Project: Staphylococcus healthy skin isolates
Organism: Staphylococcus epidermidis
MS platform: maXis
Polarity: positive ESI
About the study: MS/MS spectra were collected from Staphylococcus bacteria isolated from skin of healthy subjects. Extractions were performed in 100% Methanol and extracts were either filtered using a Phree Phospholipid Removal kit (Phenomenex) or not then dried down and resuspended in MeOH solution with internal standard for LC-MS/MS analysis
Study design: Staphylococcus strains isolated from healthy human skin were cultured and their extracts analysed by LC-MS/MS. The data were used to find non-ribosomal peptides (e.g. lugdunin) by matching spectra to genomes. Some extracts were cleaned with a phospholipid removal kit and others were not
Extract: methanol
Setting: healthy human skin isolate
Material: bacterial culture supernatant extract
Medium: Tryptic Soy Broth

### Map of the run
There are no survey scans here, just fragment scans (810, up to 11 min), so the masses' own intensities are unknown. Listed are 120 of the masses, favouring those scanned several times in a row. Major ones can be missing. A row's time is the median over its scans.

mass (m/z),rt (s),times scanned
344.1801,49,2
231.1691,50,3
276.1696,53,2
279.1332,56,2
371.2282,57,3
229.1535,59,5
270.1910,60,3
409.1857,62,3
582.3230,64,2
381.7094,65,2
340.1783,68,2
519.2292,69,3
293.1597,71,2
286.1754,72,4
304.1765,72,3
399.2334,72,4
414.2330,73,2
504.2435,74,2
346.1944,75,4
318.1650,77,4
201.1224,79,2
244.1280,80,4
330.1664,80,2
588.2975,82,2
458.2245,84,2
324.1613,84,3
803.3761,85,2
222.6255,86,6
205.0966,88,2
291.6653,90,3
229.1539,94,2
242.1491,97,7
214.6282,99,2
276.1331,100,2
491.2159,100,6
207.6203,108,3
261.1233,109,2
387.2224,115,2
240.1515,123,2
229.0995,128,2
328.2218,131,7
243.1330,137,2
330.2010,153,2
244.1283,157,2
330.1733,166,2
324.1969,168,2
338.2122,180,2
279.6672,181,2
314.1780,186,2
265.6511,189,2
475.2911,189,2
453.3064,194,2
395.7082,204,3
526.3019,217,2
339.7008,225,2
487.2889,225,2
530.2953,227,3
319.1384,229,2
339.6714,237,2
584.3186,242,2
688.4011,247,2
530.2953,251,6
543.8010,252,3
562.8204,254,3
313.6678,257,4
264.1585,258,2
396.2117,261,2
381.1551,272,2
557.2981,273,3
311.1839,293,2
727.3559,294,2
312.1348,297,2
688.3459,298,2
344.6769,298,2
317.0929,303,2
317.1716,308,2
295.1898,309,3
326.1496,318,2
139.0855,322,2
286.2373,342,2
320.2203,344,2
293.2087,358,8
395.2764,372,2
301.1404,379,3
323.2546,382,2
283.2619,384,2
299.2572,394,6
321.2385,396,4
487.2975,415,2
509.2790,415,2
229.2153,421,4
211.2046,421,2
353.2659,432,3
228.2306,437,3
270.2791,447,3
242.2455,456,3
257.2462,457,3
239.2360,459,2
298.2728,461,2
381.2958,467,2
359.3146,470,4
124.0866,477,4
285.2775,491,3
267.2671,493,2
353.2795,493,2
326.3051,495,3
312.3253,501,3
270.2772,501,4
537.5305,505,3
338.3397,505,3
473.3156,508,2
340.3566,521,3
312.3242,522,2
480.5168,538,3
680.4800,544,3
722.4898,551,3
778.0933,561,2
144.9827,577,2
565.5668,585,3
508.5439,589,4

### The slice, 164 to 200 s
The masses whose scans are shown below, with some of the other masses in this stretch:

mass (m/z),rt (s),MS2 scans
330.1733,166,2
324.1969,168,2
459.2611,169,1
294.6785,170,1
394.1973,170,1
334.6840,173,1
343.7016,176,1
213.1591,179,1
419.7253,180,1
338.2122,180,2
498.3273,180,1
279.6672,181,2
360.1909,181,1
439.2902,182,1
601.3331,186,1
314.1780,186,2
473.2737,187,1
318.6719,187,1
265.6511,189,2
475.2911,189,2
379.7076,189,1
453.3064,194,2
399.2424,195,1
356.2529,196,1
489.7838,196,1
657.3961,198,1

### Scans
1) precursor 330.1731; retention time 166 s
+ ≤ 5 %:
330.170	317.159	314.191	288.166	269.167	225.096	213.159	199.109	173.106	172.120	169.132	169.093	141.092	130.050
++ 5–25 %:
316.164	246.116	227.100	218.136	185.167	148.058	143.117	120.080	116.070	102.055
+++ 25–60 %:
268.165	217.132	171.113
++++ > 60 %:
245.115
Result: Low-mass fragments fit 116.070 C5H10NO2+, 102.055 C4H8NO2+. No formula scored well. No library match.

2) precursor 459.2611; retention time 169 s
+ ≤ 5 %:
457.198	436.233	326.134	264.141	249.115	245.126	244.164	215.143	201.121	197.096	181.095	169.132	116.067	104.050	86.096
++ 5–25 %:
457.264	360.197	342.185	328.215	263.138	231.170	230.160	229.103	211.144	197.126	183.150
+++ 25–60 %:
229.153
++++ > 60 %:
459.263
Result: Assigned ions: 360.197 C16H30N3O4S+, 229.153 C11H21N2O3+, 211.144 C11H19N2O2+. Tentative composition C21H39N4O5S+.

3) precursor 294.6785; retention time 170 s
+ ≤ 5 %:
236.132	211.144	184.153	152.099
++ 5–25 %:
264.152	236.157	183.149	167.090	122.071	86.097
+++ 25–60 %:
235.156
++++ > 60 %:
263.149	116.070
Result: Low-mass fragments fit 86.097 C5H12N+. No formula scored well. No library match.

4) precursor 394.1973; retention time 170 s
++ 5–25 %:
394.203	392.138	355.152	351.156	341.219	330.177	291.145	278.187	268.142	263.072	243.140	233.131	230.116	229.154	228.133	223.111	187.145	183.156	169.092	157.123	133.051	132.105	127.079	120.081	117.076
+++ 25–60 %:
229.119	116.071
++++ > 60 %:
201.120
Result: Ion C19H28N3O6+, likely [M+H]+ of C19H27N3O6; structure open. This scan alone may not settle the call.
Possible structures for C19H27N3O6 [M+H]+ (probability):
- Asp-Leu-Phe, CC(C)CC(NC(=O)C(N)CC(=O)O)C(=O)NC(Cc1ccccc1)C(=O)O, p=0.07
- Glu-Val-Phe, CC(C)C(NC(=O)C(N)CCC(=O)O)C(=O)NC(Cc1ccccc1)C(=O)O, p=0.07
- Asp-Ile-Phe, CCC(C)C(NC(=O)C(N)CC(=O)O)C(=O)NC(Cc1ccccc1)C(=O)O, p=0.05
- not listed, p=0.81

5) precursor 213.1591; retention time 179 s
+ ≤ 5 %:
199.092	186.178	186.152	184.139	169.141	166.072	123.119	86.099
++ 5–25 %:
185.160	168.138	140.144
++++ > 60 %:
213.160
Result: Precursor loses CH3NO to 168.138. Fragment formulas: 168.138 C10H18NO+, 140.144 C9H18N+. Tentative composition C11H21N2O2+.

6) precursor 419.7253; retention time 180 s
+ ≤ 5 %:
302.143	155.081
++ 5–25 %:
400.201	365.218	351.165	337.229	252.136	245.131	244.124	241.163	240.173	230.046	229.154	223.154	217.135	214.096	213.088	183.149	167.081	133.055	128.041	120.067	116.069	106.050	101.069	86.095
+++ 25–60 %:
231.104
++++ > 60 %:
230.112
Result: Low-mass fragments fit 116.069 C5H10NO2+, 101.069 C4H9N2O+, 86.095 C5H12N+. No formula scored well. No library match.

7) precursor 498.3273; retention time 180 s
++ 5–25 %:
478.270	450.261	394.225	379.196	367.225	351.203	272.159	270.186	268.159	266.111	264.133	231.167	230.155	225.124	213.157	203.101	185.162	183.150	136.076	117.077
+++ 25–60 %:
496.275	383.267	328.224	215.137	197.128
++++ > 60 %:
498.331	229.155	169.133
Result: Ion C24H44N5O6+, likely [M+H]+ of C24H43N5O6; structure open. This scan alone may not settle the call.

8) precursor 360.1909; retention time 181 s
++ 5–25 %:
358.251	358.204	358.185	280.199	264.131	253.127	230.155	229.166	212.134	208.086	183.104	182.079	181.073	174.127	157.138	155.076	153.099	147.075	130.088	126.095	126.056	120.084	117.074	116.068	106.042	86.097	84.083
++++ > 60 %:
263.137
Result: Low-mass fragments fit 147.075 C5H11N2O3+, 130.088 C6H12NO2+, 86.097 C5H12N+. Often a marker: 86.097 (leucine or isoleucine immonium); isomers are possible. No formula scored well. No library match.

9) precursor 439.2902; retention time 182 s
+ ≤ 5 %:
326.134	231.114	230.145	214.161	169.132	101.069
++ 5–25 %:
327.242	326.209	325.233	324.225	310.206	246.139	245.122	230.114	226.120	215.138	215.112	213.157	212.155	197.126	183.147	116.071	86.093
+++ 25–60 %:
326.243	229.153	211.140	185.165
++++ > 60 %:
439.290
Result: Ion C22H39N4O5+, likely [M+H]+ of C22H38N4O5; structure open. This scan alone may not settle the call.
Possible structures for C22H38N4O5 [M+H]+ (probability):
- CCC(C)C(N)C(=O)N1CCCC1C(=O)NC(CC(C)C)C(=O)N1CCCC1C(=O)O (in silico), p=0.06
- CC(C)CC(N)C(=O)N1CCCC1C(=O)NC(CC(C)C)C(=O)N1CCCC1C(=O)O (in silico), p=0.06
- CCC(C)C(NC(=O)C1CCCN1C(=O)C(N)CC(C)C)C(=O)N1CCCC1C(=O)O (in silico), p=0.04
- not listed, p=0.84

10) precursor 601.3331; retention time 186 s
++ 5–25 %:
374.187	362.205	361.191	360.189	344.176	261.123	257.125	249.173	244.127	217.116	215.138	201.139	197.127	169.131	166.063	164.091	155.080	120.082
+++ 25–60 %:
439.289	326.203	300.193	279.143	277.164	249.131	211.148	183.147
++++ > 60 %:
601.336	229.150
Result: Ion C30H45N6O7+, likely [M+H]+ of C30H44N6O7; structure open. This scan alone may not settle the call.

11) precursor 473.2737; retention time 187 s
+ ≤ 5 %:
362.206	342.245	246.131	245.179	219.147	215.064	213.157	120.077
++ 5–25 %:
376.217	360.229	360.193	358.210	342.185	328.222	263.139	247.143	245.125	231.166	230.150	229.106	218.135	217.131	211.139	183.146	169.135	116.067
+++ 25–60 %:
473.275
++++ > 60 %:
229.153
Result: Ion C25H37N4O5+, likely [M+H]+ of C25H36N4O5; structure open. This scan alone may not settle the call.
Possible structures for C25H36N4O5 [M+H]+ (probability):
- CCC(C)C(NC(=O)C1CCCN1C(=O)C(Cc1ccccc1)NC(=O)C1CCCN1)C(=O)O (in silico), p=0.17
- CC(C)CC(NC(=O)C1CCCN1C(=O)C(Cc1ccccc1)NC(=O)C1CCCN1)C(=O)O (in silico), p=0.03
- not listed, p=0.80

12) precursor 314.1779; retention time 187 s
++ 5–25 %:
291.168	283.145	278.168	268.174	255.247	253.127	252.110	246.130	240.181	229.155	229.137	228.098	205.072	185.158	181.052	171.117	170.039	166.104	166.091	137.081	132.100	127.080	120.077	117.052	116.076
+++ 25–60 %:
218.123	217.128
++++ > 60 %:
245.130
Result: Precursor loses CH2O2 to 268.174, C2H2O3 to 240.181. No formula scored well. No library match.

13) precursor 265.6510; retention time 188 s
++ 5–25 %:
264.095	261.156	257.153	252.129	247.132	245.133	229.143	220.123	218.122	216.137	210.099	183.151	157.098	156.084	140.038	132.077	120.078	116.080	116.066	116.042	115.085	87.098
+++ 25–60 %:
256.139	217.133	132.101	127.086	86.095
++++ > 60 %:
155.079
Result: No formula scored well. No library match.

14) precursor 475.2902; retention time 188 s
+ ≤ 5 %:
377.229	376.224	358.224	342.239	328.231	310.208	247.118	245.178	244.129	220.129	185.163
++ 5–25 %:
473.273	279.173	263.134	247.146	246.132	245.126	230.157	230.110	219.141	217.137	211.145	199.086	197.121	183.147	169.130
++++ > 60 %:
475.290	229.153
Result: Tentative composition C23H40N4NaO5+. This ion alone may not settle the call.

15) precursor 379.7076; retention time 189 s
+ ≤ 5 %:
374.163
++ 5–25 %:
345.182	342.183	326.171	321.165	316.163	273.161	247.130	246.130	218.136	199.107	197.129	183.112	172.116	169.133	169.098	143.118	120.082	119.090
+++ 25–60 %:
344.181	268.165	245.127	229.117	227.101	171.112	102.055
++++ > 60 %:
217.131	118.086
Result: Low-mass fragments fit 118.086 C5H12NO2+, 102.055 C4H8NO2+. No formula scored well. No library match.

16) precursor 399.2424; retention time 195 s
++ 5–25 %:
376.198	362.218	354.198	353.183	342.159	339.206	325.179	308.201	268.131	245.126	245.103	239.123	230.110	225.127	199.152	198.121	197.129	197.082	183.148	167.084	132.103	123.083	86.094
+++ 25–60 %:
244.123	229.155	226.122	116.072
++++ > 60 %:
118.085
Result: Low-mass fragments fit 118.085 C5H12NO2+, 116.072 C5H10NO2+. No formula scored well. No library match.

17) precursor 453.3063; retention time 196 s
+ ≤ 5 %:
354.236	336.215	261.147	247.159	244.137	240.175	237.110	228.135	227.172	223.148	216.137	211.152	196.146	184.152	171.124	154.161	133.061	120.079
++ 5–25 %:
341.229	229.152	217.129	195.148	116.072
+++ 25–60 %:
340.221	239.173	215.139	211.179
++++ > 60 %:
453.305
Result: Peaks explained: 340.221 C17H30N3O4+, 215.139 C10H19N2O3+, 211.179 C12H23N2O+, 195.148 C11H19N2O+. Tentative composition C23H41N4O5+.

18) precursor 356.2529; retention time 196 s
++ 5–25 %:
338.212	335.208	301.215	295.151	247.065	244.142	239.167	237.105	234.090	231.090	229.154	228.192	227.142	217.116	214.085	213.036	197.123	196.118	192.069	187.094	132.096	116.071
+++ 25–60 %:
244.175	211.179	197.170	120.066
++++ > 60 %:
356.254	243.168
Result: Composition C18H34N3O4+; not identified further. This scan alone may not settle the call.

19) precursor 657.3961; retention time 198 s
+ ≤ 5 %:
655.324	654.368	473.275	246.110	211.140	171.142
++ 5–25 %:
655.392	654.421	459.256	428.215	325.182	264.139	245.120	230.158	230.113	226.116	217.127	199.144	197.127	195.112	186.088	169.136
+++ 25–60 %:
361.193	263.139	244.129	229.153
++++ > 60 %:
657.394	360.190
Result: Tentatively CC(C)C(N)C(=O)NC(C(=O)NC(C(=O)N1CCCC1C(=O)N1CCCC1C(=O)NC(Cc1ccccc1)C(=O)O)C(C)C)C(C)C or a related isomer (C34H52N6O7, [M+H]+). This scan alone may not settle the call.

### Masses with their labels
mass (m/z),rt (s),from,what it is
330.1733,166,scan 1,no label
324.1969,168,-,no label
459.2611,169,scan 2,tentatively C21H39N4O5S+
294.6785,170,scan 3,no label
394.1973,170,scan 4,probably C19H27N3O6 [M+H]+
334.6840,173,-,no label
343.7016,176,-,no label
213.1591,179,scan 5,tentatively C11H21N2O2+
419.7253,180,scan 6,no label
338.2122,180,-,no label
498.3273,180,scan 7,probably C24H43N5O6 [M+H]+
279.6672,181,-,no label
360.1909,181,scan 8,no label
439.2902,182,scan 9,probably C22H38N4O5 [M+H]+
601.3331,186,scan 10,probably C30H44N6O7 [M+H]+
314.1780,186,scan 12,no label
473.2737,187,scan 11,probably C25H36N4O5 [M+H]+
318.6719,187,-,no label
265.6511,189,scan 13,no label
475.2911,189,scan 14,tentatively C23H40N4NaO5+
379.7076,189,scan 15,no label
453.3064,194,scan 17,tentatively C23H41N4O5+
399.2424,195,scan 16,no label
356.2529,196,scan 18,probably C18H34N3O4+
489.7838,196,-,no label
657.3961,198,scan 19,"tentatively CC(C)C(N)C(=O)NC(C(=O)NC(C(=O)N1CCCC1C(=O)N1CCCC1C(=O)NC(Cc1ccccc1)C(=O)O)C(C)C)C(C)C or an isomer, C34H52N6O7 [M+H]+"